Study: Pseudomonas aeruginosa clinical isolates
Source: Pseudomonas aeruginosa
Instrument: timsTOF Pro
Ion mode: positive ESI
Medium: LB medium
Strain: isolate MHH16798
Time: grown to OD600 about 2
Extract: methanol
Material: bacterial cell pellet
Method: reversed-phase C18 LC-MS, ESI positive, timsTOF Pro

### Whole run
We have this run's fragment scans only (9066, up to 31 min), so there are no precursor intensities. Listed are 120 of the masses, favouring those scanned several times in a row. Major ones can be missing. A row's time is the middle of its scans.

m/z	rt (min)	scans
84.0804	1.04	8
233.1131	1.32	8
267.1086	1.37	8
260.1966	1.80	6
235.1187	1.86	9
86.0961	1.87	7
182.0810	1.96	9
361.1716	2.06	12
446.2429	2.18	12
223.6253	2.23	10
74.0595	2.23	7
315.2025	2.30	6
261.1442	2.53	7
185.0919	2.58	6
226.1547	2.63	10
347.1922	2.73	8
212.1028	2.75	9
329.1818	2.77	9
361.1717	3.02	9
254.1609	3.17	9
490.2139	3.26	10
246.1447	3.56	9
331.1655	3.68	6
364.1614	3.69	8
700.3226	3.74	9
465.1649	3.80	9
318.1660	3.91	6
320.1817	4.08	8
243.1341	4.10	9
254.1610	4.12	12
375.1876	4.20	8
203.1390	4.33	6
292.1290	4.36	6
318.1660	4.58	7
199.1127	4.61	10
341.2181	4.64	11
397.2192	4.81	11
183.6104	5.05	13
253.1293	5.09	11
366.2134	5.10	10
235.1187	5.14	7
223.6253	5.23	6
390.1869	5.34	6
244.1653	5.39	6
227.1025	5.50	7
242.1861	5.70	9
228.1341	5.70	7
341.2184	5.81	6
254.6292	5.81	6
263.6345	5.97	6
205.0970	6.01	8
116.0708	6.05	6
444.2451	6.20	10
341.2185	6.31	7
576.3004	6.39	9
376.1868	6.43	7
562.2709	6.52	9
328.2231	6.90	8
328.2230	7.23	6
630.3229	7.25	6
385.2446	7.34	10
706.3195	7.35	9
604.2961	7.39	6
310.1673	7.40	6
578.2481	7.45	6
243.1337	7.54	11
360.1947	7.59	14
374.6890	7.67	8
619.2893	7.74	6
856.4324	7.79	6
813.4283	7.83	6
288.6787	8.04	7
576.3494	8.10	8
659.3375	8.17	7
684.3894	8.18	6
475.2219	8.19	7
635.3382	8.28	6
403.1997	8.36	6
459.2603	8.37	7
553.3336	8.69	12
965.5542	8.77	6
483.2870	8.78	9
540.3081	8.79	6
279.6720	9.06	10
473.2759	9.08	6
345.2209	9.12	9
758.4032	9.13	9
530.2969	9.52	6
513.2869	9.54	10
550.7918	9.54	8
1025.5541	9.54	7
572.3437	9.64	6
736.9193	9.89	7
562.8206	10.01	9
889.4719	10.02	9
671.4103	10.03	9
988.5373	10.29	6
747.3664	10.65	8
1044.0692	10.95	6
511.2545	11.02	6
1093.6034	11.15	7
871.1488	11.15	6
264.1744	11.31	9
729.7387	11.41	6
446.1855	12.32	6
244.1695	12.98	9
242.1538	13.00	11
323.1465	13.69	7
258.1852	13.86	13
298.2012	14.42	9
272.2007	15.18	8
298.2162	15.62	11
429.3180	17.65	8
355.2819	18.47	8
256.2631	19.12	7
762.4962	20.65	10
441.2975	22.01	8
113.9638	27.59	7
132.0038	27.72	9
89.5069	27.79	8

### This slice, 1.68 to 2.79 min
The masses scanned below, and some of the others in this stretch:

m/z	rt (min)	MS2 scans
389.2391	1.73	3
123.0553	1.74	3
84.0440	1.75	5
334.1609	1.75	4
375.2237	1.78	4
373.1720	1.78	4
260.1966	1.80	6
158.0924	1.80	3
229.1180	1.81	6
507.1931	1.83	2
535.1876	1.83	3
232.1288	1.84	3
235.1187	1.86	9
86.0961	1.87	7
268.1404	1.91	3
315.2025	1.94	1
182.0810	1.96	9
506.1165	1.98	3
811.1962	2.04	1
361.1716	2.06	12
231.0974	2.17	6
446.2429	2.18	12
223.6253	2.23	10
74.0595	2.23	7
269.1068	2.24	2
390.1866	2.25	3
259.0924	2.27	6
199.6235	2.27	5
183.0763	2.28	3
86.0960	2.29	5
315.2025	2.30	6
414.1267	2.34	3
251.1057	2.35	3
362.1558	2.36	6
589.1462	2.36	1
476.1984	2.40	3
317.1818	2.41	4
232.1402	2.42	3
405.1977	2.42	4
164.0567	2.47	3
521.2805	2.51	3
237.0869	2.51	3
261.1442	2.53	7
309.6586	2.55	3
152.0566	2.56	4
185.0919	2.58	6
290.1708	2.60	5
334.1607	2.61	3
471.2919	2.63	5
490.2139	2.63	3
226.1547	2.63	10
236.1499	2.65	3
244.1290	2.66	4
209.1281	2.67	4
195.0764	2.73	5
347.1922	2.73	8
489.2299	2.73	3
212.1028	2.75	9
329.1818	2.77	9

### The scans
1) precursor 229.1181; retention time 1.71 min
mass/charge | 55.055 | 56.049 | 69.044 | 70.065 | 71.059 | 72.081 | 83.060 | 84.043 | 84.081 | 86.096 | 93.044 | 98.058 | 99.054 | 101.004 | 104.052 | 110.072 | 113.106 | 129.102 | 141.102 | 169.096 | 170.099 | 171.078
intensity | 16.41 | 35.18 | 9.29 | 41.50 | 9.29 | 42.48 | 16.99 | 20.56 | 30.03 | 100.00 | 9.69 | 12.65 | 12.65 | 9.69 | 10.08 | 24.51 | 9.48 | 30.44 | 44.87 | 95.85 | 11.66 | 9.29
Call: C10H17N2O4+; most likely C10H16N2O4 as [M+H]+. No structure assigned. Class: Carboxylic acids and derivatives.
Assigned peaks:
- 169.096 = C8H13N2O2+
- 141.102 = C7H13N2O+
- 129.102 = C6H13N2O+
- 93.044 = C5H5N2+
- 86.096 = C5H12N+
- 84.081 = C5H10N+
- 83.060 = C4H7N2+
- 72.081 = C4H10N+
- 70.065 = C4H8N+
- 56.049 = C3H6N+
- 55.055 = C4H7+

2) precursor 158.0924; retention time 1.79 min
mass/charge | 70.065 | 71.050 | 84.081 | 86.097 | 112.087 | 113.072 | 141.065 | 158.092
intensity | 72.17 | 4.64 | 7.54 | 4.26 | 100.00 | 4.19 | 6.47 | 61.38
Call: C6H12N3O2+; most likely C6H11N3O2 as [M+H]+. No structure assigned. Class: Carboxylic acids and derivatives.
Chance of each structure for C6H11N3O2 [M+H]+:
- 2-amino-5-(cyanoamino)pentanoic acid, N#CNCCCC(N)C(=O)O, p=0.30
- NC1=NCCCC(C(=O)O)N1, p=0.23
- 2-amino-2-(propyliminomethylimino)acetic acid, CCCN=CN=C(N)C(=O)O, p=0.04
- other, p=0.43
Assigned peaks:
- 158.092 = C6H12N3O2+ (precursor)
- 141.065 = C6H9N2O2+
- 113.072 = C5H9N2O+
- 112.087 = C5H10N3+
- 86.097 = C5H12N+
- 84.081 = C5H10N+
- 71.050 = C4H7O+
- 70.065 = C4H8N+

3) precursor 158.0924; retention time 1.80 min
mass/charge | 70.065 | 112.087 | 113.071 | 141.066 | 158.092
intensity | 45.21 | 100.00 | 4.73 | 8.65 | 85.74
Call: C6H12N3O2+; most likely C6H11N3O2 as [M+H]+. No structure assigned. Class: Carboxylic acids and derivatives.
Chance of each structure for C6H11N3O2 [M+H]+:
- 2-amino-5-(cyanoamino)pentanoic acid, N#CNCCCC(N)C(=O)O, p=0.30
- NC1=NCCCC(C(=O)O)N1, p=0.23
- 2-amino-2-(propyliminomethylimino)acetic acid, CCCN=CN=C(N)C(=O)O, p=0.04
- other, p=0.43
Assigned peaks:
- 158.092 = C6H12N3O2+ (precursor)
- 141.066 = C6H9N2O2+
- 113.071 = C5H9N2O+
- 112.087 = C5H10N3+
- 70.065 = C4H8N+

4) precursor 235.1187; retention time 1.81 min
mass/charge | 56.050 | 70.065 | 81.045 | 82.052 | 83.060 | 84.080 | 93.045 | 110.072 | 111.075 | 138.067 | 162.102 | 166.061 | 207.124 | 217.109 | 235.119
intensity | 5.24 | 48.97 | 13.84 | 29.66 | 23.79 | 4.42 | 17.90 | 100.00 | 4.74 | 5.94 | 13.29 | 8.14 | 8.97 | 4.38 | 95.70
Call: [M+H]+ of Cyclo(his-pro) (C11H14N4O2); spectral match. O=C1NC(Cc2cnc[nH]2)C(=O)N2CCCC12.
Assigned peaks:
- 235.119 = C11H15N4O2+ (precursor)
- 217.109 = C11H13N4O+
- 207.124 = C10H15N4O+
- 166.061 = C7H8N3O2+
- 162.102 = C9H12N3+
- 138.067 = C6H8N3O+
- 110.072 = C5H8N3+
- 93.045 = C5H5N2+
- 83.060 = C4H7N2+
- 81.045 = C4H5N2+
- 70.065 = C4H8N+
- 56.050 = C3H6N+

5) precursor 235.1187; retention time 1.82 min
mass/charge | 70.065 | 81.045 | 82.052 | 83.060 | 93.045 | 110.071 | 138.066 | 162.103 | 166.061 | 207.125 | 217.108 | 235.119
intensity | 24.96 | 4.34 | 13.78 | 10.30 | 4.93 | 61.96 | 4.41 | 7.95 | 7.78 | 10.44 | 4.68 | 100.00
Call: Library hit: Cyclo(his-pro); C11H14N4O2; [M+H]+; O=C1NC(Cc2cnc[nH]2)C(=O)N2CCCC12.
Assigned peaks:
- 235.119 = C11H15N4O2+ (precursor)
- 217.108 = C11H13N4O+
- 207.125 = C10H15N4O+
- 166.061 = C7H8N3O2+
- 162.103 = C9H12N3+
- 138.066 = C6H8N3O+
- 110.071 = C5H8N3+
- 93.045 = C5H5N2+
- 83.060 = C4H7N2+
- 81.045 = C4H5N2+
- 70.065 = C4H8N+

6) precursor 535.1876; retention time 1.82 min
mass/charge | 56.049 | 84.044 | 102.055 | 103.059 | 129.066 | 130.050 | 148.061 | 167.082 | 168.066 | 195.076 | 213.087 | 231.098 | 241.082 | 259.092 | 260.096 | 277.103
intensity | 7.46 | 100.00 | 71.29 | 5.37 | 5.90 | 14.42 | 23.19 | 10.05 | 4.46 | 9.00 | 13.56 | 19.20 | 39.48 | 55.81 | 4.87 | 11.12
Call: C20H31N4O13+; most likely C20H30N4O13 as [M+H]+. No structure assigned.
Chance of each structure for C20H30N4O13 [M+H]+:
- NC(CCC(=O)O)C(=O)NC(CCC(=O)O)C(=O)NC(CCC(=O)O)C(=O)NC(CCC(=O)O)C(=O)O (in silico), p=0.12
- NC(CCC(=O)NC(CCC(=O)O)C(=O)NC(CCC(=O)NC(CCC(=O)O)C(=O)O)C(=O)O)C(=O)O, p=0.06
- NC(CCC(=O)O)C(=O)NC(CCC(=O)NC(CCC(=O)NC(CCC(=O)O)C(=O)O)C(=O)O)C(=O)O, p=0.03
- other, p=0.79
Assigned peaks:
- 277.103 = C10H17N2O7+
- 259.092 = C10H15N2O6+
- 241.082 = C10H13N2O5+
- 231.098 = C9H15N2O5+
- 213.087 = C9H13N2O4+
- 195.076 = C9H11N2O3+
- 168.066 = C8H10NO3+
- 167.082 = C8H11N2O2+
- 148.061 = C5H10NO4+
- 130.050 = C5H8NO3+
- 129.066 = C5H9N2O2+
- 102.055 = C4H8NO2+
- 84.044 = C4H6NO+
- 56.049 = C3H6N+

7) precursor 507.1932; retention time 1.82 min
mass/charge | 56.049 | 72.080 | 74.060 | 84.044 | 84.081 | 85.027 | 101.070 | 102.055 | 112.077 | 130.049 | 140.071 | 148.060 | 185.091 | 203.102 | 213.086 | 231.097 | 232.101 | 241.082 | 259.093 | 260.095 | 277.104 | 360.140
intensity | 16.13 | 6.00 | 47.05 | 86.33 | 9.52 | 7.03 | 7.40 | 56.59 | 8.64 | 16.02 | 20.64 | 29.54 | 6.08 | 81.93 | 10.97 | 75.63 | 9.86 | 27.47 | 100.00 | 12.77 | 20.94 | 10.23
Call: C19H31N4O12+; most likely C19H30N4O12 as [M+H]+. No structure assigned. Class: Polypeptides.
Chance of each structure for C19H30N4O12 [M+H]+:
- CC(O)C(N)C(=O)NC(CCC(=O)O)C(=O)NC(CCC(=O)O)C(=O)NC(CCC(=O)O)C(=O)O (in silico), p=0.11
- other, p=0.89
Assigned peaks:
- 360.140 = C14H22N3O8+
- 277.104 = C10H17N2O7+
- 259.093 = C10H15N2O6+
- 241.082 = C10H13N2O5+
- 231.097 = C9H15N2O5+
- 203.102 = C8H15N2O4+
- 185.091 = C8H13N2O3+
- 148.060 = C5H10NO4+
- 140.071 = C7H10NO2+
- 130.049 = C5H8NO3+
- 112.077 = C6H10NO+
- 102.055 = C4H8NO2+
- 101.070 = C4H9N2O+
- 84.081 = C5H10N+
- 84.044 = C4H6NO+
- 74.060 = C3H8NO+
- 72.080 = C4H10N+
- 56.049 = C3H6N+

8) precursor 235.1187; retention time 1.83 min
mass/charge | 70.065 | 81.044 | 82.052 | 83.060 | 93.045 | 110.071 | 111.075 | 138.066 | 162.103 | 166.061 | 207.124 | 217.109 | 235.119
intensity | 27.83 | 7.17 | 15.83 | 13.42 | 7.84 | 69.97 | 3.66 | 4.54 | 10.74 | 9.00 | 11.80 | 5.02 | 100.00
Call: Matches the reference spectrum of Cyclo(his-pro). Formula C11H14N4O2, ion [M+H]+, structure O=C1NC(Cc2cnc[nH]2)C(=O)N2CCCC12.
Assigned peaks:
- 235.119 = C11H15N4O2+ (precursor)
- 217.109 = C11H13N4O+
- 207.124 = C10H15N4O+
- 166.061 = C7H8N3O2+
- 162.103 = C9H12N3+
- 138.066 = C6H8N3O+
- 110.071 = C5H8N3+
- 93.045 = C5H5N2+
- 83.060 = C4H7N2+
- 81.044 = C4H5N2+
- 70.065 = C4H8N+

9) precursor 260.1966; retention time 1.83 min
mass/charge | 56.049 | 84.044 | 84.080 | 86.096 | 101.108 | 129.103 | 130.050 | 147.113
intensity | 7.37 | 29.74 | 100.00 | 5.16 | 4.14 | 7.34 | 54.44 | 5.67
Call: Ion formula C12H26N3O3+; adduct and structure open. Class: Carboxylic acids and derivatives.
Assigned peaks:
- 147.113 = C6H15N2O2+
- 130.050 = C5H8NO3+
- 129.103 = C6H13N2O+
- 101.108 = C5H13N2+
- 86.096 = C5H12N+
- 84.080 = C5H10N+
- 84.044 = C4H6NO+
- 56.049 = C3H6N+

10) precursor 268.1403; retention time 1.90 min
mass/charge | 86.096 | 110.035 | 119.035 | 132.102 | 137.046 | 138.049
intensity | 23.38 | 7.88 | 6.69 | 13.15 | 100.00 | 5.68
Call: Tentative formulas, best first: C11H18N5O3+ 0.80. If right, neutral C11H17N5O3, [M+H]+. Assuming C11H18N5O3+: peaks explained: 137.046 C5H5N4O+, 132.102 C6H14NO2+, 119.035 C5H3N4+, 110.035 C4H4N3O+, 86.096 C5H12N+. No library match.

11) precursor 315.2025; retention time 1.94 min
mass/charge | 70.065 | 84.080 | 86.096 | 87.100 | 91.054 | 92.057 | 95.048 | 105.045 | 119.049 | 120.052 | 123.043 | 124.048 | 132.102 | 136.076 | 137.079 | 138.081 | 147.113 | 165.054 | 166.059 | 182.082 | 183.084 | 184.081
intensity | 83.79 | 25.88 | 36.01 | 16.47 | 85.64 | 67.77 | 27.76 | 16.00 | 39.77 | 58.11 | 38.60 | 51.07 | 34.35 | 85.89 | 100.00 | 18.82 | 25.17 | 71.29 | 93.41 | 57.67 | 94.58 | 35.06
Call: Low-mass fragments fit 147.113 C6H15N2O2+, 136.076 C8H10NO+, 105.045 C6H5N2+, 91.054 C7H7+, 70.065 C4H8N+. Commonly read as 136.076 (tyrosine immonium), 91.054 (benzyl or tropylium), 70.065 (proline immonium), though other structures fit. No formula scored well. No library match.

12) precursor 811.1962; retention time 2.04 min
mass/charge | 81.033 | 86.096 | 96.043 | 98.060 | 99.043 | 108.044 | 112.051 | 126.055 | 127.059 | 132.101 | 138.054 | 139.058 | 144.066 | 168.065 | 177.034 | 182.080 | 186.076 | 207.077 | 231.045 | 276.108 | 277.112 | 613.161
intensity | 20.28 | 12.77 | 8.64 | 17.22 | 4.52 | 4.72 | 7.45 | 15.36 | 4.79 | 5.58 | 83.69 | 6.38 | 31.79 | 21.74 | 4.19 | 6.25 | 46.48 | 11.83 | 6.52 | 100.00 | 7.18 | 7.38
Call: Low-mass fragments fit 144.066 C6H10NO3+, 126.055 C6H8NO2+, 112.051 C4H6N3O+, 98.060 C5H8NO+, 86.096 C5H12N+, 81.033 C5H5O+. No formula scored well. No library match.

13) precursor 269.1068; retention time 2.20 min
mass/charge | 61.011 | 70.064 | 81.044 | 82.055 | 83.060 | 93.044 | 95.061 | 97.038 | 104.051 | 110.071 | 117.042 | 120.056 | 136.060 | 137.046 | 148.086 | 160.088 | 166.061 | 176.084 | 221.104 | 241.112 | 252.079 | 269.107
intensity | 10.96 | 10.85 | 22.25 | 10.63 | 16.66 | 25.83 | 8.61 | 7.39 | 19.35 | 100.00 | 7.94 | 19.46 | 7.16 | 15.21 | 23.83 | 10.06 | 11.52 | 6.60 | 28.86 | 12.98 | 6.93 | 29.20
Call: Best ion formula, uncertain: C11H17N4O2S+. A better scan would help confirm this.
Assigned peaks:
- 269.107 = C11H17N4O2S+ (precursor)
- 241.112 = C10H17N4OS+
- 221.104 = C10H13N4O2+
- 166.061 = C7H8N3O2+
- 160.088 = C9H10N3+
- 137.046 = C5H5N4O+
- 120.056 = C6H6N3+
- 110.071 = C5H8N3+
- 95.061 = C5H7N2+
- 93.044 = C5H5N2+
- 83.060 = C4H7N2+
- 70.064 = C4H8N+
- 61.011 = C2H5S+

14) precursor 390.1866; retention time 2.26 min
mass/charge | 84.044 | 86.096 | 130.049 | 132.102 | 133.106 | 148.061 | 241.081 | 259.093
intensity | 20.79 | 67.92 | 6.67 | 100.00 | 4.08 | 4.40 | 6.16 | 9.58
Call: [M+H]+ of C16H27N3O8; a weak lead is Glu-Glu-Ile, CCC(C)C(NC(=O)C(CCC(=O)O)NC(=O)C(N)CCC(=O)O)C(=O)O or something close to it.
Chance of each structure for C16H27N3O8 [M+H]+:
- Glu-Glu-Ile, CCC(C)C(NC(=O)C(CCC(=O)O)NC(=O)C(N)CCC(=O)O)C(=O)O, p=0.30
- Glu-Glu-Leu, CC(C)CC(NC(=O)C(CCC(=O)O)NC(=O)C(N)CCC(=O)O)C(=O)O, p=0.10
- Glu-Ile-Glu, CCC(C)C(NC(=O)C(N)CCC(=O)O)C(=O)NC(CCC(=O)O)C(=O)O, p=0.03
- other, p=0.57
Assigned peaks:
- 259.093 = C10H15N2O6+
- 241.081 = C10H13N2O5+
- 148.061 = C5H10NO4+
- 132.102 = C6H14NO2+
- 130.049 = C5H8NO3+
- 86.096 = C5H12N+
- 84.044 = C4H6NO+

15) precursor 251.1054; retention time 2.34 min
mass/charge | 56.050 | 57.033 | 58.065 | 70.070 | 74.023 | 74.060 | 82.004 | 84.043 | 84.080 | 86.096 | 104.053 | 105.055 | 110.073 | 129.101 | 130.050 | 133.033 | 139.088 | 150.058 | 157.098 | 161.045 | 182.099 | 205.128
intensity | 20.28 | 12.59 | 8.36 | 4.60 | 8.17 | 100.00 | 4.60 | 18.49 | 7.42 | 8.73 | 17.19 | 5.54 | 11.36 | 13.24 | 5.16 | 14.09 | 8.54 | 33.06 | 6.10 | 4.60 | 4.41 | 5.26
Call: Likely Thr-Met, CSCCC(NC(=O)C(N)C(C)O)C(=O)O or a close isomer (C9H18N2O4S, [M+H]+). Class: Carboxylic acids and derivatives.
Assigned peaks:
- 157.098 = C7H13N2O2+
- 150.058 = C5H12NO2S+
- 139.088 = C7H11N2O+
- 133.033 = C5H9O2S+
- 130.050 = C5H8NO3+
- 104.053 = C4H10NS+
- 86.096 = C5H12N+
- 84.080 = C5H10N+
- 74.060 = C3H8NO+
- 74.023 = C2H4NO2+
- 58.065 = C3H8N+
- 57.033 = C3H5O+
- 56.050 = C3H6N+

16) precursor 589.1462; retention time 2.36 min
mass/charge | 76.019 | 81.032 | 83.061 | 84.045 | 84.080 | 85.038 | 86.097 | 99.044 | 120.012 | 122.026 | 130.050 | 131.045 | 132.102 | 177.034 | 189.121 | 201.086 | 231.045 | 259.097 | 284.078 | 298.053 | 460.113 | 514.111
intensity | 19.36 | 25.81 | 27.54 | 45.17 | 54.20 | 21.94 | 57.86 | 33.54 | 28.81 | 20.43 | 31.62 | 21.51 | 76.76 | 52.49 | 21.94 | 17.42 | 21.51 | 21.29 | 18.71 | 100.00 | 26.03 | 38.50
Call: Low-mass fragments fit 132.102 C6H14NO2+, 130.050 C5H8NO3+, 99.044 C5H7O2+, 86.097 C5H12N+, 84.080 C5H10N+, 84.045 C4H6NO+, 83.061 C4H7N2+. Commonly read as 86.097 (leucine or isoleucine immonium), 84.080 (lysine or pipecolate immonium), 84.045 (glutamate or glutamine fragment), though other structures fit. No formula scored well. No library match.

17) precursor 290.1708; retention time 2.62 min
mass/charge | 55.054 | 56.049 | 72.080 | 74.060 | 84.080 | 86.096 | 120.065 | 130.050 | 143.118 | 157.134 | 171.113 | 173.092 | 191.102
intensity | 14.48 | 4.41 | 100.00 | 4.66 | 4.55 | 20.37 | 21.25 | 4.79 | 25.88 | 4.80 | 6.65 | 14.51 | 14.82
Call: [M+H]+ of C12H23N3O5; a weak lead is Val-Ala-Thr, CC(NC(=O)C(N)C(C)C)C(=O)NC(C(=O)O)C(C)O or something close to it.
Assigned peaks:
- 191.102 = C7H15N2O4+
- 173.092 = C7H13N2O3+
- 171.113 = C8H15N2O2+
- 157.134 = C8H17N2O+
- 143.118 = C7H15N2O+
- 130.050 = C5H8NO3+
- 120.065 = C4H10NO3+
- 86.096 = C5H12N+
- 84.080 = C5H10N+
- 74.060 = C3H8NO+
- 72.080 = C4H10N+
- 56.049 = C3H6N+
- 55.054 = C4H7+

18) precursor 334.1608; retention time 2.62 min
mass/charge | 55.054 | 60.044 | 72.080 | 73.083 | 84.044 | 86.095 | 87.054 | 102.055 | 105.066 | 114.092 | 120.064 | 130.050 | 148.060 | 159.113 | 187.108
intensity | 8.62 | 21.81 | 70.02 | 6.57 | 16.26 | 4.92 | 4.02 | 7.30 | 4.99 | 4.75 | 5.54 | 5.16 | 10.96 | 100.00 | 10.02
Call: [M+H]+ of C13H23N3O7; a weak lead is Ser-Val-Glu, CC(C)C(NC(=O)C(N)CO)C(=O)NC(CCC(=O)O)C(=O)O or something close to it.
Assigned peaks:
- 187.108 = C8H15N2O3+
- 159.113 = C7H15N2O2+
- 148.060 = C5H10NO4+
- 130.050 = C5H8NO3+
- 114.092 = C6H12NO+
- 105.066 = C3H9N2O2+
- 102.055 = C4H8NO2+
- 86.095 = C5H12N+
- 84.044 = C4H6NO+
- 72.080 = C4H10N+
- 60.044 = C2H6NO+
- 55.054 = C4H7+

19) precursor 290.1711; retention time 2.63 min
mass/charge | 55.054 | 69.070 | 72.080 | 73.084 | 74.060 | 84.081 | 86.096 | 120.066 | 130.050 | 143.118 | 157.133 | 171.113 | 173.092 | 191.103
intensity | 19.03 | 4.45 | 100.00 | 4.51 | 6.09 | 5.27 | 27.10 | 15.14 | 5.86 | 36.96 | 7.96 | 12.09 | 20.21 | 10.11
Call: [M+H]+ of C12H23N3O5; a weak lead is Val-Ala-Thr, CC(NC(=O)C(N)C(C)C)C(=O)NC(C(=O)O)C(C)O or something close to it.
Assigned peaks:
- 191.103 = C7H15N2O4+
- 173.092 = C7H13N2O3+
- 171.113 = C8H15N2O2+
- 157.133 = C8H17N2O+
- 143.118 = C7H15N2O+
- 130.050 = C5H8NO3+
- 120.066 = C4H10NO3+
- 86.096 = C5H12N+
- 84.081 = C5H10N+
- 74.060 = C3H8NO+
- 72.080 = C4H10N+
- 69.070 = C5H9+
- 55.054 = C4H7+

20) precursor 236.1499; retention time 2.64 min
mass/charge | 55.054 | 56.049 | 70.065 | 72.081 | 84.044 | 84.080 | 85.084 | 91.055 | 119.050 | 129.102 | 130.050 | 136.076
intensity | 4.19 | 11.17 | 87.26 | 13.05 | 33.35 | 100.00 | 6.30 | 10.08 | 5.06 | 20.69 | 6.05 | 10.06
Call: Best ion formula, uncertain: C11H18N5O+. Another ion of the same compound would help confirm this.
Assigned peaks:
- 136.076 = C8H10NO+
- 129.102 = C6H13N2O+
- 119.050 = C8H7O+
- 91.055 = C7H7+
- 84.080 = C5H10N+
- 84.044 = C4H6NO+
- 72.081 = C4H10N+
- 70.065 = C4H8N+
- 56.049 = C3H6N+
- 55.054 = C4H7+

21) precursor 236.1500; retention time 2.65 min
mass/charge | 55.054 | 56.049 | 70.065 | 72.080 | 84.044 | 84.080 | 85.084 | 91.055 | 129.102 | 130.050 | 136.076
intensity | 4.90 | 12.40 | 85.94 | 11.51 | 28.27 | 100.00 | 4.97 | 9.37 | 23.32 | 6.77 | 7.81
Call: Best ion formula, uncertain: C11H18N5O+. Another ion of the same compound would help confirm this.
Assigned peaks:
- 136.076 = C8H10NO+
- 129.102 = C6H13N2O+
- 91.055 = C7H7+
- 84.080 = C5H10N+
- 84.044 = C4H6NO+
- 72.080 = C4H10N+
- 70.065 = C4H8N+
- 56.049 = C3H6N+
- 55.054 = C4H7+

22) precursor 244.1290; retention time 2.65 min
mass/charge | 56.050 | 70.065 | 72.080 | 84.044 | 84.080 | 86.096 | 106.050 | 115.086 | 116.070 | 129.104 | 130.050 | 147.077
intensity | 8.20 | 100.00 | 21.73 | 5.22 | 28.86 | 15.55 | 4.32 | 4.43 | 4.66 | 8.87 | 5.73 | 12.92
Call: Likely Pro-Gln, NC(=O)CCC(NC(=O)C1CCCN1)C(=O)O or a close isomer (C10H17N3O4, [M+H]+). Class: Carboxylic acids and derivatives.
Chance of each structure for C10H17N3O4 [M+H]+:
- Pro-Gln, NC(=O)CCC(NC(=O)C1CCCN1)C(=O)O, p=0.18
- other, p=0.82
Assigned peaks:
- 147.077 = C5H11N2O3+
- 130.050 = C5H8NO3+
- 116.070 = C5H10NO2+
- 115.086 = C5H11N2O+
- 106.050 = C3H8NO3+
- 86.096 = C5H12N+
- 84.080 = C5H10N+
- 84.044 = C4H6NO+
- 72.080 = C4H10N+
- 70.065 = C4H8N+
- 56.050 = C3H6N+

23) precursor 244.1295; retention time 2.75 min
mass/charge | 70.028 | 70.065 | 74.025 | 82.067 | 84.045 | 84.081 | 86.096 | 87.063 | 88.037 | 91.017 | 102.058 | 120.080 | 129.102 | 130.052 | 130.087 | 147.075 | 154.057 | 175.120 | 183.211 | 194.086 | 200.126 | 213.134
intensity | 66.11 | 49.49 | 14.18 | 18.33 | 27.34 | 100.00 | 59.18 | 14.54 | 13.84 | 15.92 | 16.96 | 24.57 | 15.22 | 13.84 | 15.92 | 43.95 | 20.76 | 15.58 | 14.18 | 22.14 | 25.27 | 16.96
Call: C10H18N3O4+; most likely C10H17N3O4 as [M+H]+. No structure assigned. A better scan would help confirm this.
Assigned peaks:
- 130.087 = C6H12NO2+
- 130.052 = C8H6N2+•
- 129.102 = C6H13N2O+
- 120.080 = C8H10N+
- 86.096 = C5H12N+
- 84.081 = C5H10N+
- 84.045 = C4H6NO+
- 70.065 = C4H8N+
- 70.028 = C3H4NO+

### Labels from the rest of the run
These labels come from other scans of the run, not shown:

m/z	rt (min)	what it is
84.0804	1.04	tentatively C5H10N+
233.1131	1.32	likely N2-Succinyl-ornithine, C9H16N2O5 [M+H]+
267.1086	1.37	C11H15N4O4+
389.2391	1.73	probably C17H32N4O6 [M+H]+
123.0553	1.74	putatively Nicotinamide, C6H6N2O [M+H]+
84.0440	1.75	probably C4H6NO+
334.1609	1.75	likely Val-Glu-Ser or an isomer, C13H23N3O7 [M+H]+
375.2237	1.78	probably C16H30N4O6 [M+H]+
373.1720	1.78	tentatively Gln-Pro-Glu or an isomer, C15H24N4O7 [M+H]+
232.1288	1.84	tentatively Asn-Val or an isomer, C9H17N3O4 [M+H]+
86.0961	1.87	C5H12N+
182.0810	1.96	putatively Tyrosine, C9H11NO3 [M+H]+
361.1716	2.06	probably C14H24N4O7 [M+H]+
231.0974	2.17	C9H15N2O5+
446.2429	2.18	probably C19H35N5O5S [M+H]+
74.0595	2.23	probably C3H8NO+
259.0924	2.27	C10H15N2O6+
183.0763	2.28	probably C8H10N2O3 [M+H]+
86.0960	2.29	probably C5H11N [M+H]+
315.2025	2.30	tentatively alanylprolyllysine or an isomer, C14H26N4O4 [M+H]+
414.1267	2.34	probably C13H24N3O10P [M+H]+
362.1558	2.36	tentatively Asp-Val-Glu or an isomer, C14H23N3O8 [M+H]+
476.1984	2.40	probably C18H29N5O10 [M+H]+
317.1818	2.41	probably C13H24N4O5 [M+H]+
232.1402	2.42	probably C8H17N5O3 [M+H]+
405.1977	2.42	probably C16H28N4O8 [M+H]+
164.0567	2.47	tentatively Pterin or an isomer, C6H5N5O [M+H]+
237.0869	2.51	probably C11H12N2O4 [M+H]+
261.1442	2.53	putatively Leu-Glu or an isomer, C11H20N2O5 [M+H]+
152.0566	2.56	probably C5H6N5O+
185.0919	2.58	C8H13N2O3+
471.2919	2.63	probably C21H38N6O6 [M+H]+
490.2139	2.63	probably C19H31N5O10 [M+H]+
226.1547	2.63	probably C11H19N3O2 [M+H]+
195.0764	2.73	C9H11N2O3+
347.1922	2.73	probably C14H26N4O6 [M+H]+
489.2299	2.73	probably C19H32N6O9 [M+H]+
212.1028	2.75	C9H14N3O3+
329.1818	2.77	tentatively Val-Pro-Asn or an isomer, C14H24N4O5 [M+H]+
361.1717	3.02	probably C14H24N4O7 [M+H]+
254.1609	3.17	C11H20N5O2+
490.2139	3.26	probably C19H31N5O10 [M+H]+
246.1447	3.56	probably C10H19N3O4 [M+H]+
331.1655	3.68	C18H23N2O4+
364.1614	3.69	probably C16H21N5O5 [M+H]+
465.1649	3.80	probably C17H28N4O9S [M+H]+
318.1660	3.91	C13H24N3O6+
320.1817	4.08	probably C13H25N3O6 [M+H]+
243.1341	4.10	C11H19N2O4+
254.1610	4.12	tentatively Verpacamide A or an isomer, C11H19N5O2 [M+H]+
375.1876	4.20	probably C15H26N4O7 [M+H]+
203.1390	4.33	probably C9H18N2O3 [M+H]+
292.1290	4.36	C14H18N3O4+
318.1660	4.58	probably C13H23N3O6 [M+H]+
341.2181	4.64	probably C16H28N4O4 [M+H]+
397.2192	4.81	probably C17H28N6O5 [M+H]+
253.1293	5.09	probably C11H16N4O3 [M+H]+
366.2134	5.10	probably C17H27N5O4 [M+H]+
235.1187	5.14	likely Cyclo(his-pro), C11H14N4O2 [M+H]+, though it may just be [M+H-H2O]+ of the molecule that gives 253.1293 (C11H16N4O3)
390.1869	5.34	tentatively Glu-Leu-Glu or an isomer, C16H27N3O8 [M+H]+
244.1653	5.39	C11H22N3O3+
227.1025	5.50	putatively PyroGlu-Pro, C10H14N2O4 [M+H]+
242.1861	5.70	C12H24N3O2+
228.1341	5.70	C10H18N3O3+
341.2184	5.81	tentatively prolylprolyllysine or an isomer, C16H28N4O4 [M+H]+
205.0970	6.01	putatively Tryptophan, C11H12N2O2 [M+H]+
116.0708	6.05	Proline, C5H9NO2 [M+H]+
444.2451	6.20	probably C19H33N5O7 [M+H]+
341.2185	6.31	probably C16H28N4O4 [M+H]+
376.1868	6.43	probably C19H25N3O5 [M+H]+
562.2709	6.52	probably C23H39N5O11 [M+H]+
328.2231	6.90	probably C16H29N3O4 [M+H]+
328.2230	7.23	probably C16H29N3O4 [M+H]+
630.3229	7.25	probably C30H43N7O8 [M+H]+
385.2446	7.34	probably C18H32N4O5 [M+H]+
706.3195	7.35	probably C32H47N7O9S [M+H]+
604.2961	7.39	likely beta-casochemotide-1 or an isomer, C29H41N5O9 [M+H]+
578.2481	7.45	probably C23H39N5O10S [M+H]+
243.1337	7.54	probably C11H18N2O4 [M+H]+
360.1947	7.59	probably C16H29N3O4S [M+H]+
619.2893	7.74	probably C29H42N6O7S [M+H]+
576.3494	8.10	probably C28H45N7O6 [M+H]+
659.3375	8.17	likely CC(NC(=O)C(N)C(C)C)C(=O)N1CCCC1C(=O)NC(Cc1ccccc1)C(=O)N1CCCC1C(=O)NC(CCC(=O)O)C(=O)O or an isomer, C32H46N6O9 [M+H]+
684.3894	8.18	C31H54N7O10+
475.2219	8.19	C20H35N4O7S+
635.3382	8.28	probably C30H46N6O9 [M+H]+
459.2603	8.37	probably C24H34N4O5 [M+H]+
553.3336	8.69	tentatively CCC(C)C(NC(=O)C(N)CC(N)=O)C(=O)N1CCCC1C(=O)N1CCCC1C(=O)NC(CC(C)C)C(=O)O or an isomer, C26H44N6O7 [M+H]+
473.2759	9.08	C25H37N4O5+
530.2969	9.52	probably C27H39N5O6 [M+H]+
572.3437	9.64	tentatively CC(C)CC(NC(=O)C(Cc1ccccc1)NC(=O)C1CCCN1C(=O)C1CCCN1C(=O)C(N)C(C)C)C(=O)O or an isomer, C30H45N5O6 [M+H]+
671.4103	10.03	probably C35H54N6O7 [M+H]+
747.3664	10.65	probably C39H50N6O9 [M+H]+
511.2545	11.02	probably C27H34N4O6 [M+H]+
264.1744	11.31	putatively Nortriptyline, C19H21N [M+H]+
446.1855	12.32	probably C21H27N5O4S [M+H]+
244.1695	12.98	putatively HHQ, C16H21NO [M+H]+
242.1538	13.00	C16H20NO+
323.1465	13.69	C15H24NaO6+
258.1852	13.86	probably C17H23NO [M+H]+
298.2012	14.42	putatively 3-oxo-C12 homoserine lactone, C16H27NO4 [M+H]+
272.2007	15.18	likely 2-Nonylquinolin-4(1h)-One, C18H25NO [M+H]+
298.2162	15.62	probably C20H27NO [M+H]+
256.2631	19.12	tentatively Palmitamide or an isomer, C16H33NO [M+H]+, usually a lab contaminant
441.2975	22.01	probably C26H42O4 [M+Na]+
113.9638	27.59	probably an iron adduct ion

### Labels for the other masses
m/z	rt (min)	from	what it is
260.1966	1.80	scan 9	C12H26N3O3+
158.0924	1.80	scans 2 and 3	probably C6H11N3O2 [M+H]+
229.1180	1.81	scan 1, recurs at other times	probably C10H16N2O4 [M+H]+ (perhaps background, or a peak's tail)
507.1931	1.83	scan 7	probably C19H30N4O12 [M+H]+
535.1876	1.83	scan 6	probably C20H30N4O13 [M+H]+
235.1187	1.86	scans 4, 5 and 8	putatively Cyclo(his-pro), C11H14N4O2 [M+H]+
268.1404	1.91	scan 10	unlabelled
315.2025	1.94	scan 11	unlabelled
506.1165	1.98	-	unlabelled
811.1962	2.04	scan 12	unlabelled
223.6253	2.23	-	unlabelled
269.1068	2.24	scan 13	tentatively C11H17N4O2S+
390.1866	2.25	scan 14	tentatively Glu-Glu-Ile or an isomer, C16H27N3O8 [M+H]+
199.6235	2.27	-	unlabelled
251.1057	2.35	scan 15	likely Thr-Met or an isomer, C9H18N2O4S [M+H]+
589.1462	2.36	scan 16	unlabelled
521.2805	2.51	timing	probably [2M+H]+ of the molecule that gives 261.1442 (putatively Leu-Glu or an isomer)
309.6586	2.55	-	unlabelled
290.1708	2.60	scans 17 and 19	tentatively Val-Ala-Thr or an isomer, C12H23N3O5 [M+H]+
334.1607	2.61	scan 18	tentatively Ser-Val-Glu or an isomer, C13H23N3O7 [M+H]+
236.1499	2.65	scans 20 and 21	tentatively C11H18N5O+
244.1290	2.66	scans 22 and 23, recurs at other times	likely Pro-Gln or an isomer, C10H17N3O4 [M+H]+ (perhaps background, or a peak's tail)
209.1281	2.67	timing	probably [M+H-NH3]+ of the molecule that gives 226.1547 (C11H19N3O2)
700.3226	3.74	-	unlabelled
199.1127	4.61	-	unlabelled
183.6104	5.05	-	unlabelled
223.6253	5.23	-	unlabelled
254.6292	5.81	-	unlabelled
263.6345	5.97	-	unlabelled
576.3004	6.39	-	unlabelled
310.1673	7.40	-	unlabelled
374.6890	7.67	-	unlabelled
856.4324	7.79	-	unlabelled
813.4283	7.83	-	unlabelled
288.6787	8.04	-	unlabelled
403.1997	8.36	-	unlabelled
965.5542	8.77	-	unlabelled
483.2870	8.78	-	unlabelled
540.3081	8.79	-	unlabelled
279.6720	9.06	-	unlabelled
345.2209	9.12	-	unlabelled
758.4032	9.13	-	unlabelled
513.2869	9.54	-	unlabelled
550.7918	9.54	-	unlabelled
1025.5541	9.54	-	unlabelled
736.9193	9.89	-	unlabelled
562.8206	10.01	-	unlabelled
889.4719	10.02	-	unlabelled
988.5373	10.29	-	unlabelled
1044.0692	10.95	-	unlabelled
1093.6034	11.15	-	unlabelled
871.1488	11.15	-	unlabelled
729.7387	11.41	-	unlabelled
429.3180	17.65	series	probably a PEG-type polymer or detergent, in a series 44.026 Da apart in neutral mass
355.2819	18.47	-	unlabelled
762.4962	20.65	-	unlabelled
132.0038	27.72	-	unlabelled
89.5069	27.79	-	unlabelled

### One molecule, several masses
- At 2.53 min, 2 masses probably come from one molecule, putatively Leu-Glu or an isomer (C11H20N2O5): 261.1442 [M+H]+ and 521.2805 [2M+H]+.
- At 2.63 min, 2 masses probably come from one molecule, C11H19N3O2: 226.1547 [M+H]+ and 209.1281 [M+H-NH3]+.